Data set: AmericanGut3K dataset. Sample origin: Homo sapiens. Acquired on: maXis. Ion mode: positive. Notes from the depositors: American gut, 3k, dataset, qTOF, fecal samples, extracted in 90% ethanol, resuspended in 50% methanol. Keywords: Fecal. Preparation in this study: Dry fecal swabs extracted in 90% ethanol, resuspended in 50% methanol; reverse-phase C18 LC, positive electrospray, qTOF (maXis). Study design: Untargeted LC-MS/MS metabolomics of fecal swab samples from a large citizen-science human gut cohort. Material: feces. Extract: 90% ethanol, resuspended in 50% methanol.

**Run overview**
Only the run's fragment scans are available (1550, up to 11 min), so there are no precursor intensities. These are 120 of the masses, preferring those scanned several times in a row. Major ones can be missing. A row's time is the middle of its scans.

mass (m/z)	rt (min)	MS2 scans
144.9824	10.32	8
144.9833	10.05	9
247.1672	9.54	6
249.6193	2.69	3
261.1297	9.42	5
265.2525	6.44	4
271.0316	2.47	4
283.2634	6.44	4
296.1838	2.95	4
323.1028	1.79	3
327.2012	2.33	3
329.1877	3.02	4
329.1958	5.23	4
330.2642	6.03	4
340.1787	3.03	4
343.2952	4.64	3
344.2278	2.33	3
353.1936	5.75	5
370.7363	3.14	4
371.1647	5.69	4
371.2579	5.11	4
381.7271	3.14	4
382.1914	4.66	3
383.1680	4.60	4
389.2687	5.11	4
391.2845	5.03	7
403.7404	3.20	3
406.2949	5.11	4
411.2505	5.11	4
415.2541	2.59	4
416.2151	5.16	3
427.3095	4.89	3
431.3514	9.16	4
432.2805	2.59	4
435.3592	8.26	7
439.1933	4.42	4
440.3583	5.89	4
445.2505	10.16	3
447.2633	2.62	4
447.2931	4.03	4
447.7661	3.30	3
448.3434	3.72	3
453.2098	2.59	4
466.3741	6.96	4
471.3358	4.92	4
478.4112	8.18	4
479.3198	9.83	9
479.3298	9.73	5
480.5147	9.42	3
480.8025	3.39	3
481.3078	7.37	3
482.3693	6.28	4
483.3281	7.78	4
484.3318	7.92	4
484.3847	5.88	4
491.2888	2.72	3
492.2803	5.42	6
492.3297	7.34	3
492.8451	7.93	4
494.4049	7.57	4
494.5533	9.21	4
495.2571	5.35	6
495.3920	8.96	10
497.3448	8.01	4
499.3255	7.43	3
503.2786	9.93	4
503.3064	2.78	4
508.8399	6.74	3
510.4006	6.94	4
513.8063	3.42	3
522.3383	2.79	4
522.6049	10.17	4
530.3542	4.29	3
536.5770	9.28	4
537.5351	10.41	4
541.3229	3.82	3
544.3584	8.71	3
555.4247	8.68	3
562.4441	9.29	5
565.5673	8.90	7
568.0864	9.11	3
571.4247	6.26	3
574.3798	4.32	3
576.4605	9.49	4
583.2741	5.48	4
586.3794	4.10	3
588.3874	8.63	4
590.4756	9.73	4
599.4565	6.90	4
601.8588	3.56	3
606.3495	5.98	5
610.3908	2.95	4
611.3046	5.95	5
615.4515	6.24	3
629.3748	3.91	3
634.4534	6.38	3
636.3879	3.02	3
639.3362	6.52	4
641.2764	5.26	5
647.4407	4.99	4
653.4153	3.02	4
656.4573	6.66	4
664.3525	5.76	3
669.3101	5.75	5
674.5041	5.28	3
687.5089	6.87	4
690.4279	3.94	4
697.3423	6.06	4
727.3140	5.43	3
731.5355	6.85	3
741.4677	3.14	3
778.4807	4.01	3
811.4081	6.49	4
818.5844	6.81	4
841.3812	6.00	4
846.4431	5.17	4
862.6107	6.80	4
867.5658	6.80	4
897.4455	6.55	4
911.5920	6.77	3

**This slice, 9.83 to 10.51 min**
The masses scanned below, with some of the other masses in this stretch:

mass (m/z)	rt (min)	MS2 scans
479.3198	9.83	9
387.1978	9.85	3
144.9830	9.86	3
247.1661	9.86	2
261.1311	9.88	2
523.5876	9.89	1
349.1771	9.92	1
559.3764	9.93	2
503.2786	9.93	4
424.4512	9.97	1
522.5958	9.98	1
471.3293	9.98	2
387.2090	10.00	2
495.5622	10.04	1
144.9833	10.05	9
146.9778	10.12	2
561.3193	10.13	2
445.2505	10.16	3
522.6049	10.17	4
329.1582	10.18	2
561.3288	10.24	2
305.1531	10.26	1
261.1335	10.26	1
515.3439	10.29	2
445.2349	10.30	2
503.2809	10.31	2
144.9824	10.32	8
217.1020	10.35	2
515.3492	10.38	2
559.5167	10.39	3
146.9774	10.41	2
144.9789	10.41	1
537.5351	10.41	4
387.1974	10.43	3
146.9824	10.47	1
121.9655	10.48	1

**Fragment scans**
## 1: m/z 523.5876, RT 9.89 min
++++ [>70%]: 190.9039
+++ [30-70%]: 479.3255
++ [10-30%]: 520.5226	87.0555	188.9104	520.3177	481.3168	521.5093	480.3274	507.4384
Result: Small ions: 87.0555 C3H7N2O+. No formula scored well. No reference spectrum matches.

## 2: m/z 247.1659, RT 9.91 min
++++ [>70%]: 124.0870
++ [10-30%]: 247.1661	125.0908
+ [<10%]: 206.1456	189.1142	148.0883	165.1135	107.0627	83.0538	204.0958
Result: The ion is C12H19N6+. This scan alone may not settle the call.
Assigned peaks:
124.0870 = C6H10N3+
165.1135 = C8H13N4+ loss of C4H6N2
189.1142 = C10H13N4+ loss of C2H6N2
247.1661 = precursor

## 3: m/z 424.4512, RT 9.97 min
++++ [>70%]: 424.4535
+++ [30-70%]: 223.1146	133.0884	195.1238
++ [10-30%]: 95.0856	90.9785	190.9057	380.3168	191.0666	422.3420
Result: Ion formula probably C28H58NO+. This scan alone may not settle the call. Much of the strong signal is not assigned to this ion.

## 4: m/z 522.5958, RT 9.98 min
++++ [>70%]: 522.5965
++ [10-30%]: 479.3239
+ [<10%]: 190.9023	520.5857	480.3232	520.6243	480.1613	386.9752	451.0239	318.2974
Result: Ion formula probably C36H76N+.

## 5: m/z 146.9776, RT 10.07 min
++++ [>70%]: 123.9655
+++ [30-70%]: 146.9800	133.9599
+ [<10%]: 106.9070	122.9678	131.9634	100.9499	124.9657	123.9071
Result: Reads as inorganic or metal-containing ion.

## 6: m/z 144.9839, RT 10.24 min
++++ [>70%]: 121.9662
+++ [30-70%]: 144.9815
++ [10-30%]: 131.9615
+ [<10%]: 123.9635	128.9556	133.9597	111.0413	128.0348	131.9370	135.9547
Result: Reads as inorganic or metal-containing ion.

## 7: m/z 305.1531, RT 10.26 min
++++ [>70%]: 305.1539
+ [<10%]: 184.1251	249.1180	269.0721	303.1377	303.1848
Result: [M+H]+ of C16H21ClN4, probably Mepiprazole, Cc1cc(CCN2CCN(c3cccc(Cl)c3)CC2)n[nH]1.

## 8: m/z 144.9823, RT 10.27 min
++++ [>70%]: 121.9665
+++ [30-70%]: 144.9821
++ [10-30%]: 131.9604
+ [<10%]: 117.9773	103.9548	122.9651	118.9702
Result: Reads as inorganic or metal-containing ion.

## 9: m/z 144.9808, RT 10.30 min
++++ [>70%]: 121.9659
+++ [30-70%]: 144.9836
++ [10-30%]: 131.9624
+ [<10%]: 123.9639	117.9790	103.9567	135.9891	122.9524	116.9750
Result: Reads as inorganic or metal-containing ion.

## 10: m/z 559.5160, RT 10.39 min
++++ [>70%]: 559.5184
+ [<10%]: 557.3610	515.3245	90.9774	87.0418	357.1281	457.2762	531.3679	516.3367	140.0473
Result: Ion formula probably C34H68N2NaO2+. Another ion of the same compound would help confirm this.

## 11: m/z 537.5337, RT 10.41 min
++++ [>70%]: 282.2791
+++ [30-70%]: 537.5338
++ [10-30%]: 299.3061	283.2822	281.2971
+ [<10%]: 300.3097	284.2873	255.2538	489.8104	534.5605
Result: Likely formula C34H68N2O2 ([M+H]+, ion C34H69N2O2+). This scan alone may not settle the call.
Assigned peaks:
282.2791 = C18H36NO+
299.3061 = C18H39N2O+
537.5338 = precursor
Ranked candidates for C34H68N2O2 [M+H]+:
45% N-[2-(hexadecanoylamino)ethyl]hexadecanamide, CCCCCCCCCCCCCCCC(=O)NCCNC(=O)CCCCCCCCCCCCCCC
55% other

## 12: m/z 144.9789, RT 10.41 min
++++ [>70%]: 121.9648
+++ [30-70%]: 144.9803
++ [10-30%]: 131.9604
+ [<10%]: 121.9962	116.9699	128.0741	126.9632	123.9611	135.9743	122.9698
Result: Reads as inorganic or metal-containing ion.

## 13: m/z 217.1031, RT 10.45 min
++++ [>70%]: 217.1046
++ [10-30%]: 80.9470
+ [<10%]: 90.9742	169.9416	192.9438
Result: Reads as inorganic or metal-containing ion. This scan alone may not settle the call.

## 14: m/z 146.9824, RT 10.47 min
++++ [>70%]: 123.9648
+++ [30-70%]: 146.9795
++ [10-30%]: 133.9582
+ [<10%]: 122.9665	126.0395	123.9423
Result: Reads as inorganic or metal-containing ion.

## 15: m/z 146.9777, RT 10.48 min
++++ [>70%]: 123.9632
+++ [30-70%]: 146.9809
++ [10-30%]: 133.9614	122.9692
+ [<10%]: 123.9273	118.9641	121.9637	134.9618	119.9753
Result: Reads as inorganic or metal-containing ion.

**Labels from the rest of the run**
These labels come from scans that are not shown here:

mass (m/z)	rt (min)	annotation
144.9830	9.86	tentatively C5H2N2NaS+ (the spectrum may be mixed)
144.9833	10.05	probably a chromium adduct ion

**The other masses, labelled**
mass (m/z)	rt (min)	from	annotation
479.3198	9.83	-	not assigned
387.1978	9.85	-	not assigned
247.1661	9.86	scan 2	probably C12H19N6+
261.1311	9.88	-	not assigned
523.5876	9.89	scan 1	not assigned
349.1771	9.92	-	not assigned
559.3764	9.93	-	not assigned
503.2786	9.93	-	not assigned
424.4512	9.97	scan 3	tentatively C28H58NO+ (the spectrum may be mixed)
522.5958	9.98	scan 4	tentatively C36H76N+
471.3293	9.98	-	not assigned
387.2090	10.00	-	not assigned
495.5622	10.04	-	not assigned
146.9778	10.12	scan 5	probably an inorganic or metal-containing ion
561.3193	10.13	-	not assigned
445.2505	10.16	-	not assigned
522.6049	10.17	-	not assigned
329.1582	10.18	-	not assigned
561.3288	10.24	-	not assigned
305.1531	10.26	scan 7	likely Mepiprazole, C16H21ClN4 [M+H]+
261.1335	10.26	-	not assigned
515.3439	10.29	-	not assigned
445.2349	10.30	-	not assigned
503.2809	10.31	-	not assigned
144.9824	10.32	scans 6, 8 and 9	probably an inorganic or metal-containing ion
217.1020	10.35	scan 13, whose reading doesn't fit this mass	not assigned
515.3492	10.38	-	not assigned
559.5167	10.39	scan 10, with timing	probably [M+Na]+ of the molecule that gives 537.5351 (C34H68N2O2)
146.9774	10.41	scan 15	probably an inorganic or metal-containing ion
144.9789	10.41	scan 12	probably an inorganic or metal-containing ion
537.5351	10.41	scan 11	probably C34H68N2O2 [M+H]+
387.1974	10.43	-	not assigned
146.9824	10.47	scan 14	probably an inorganic or metal-containing ion
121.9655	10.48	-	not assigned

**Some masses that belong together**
- At 10.41 min, 2 masses probably come from one molecule, C34H68N2O2: 537.5351 [M+H]+ and 559.5167 [M+Na]+.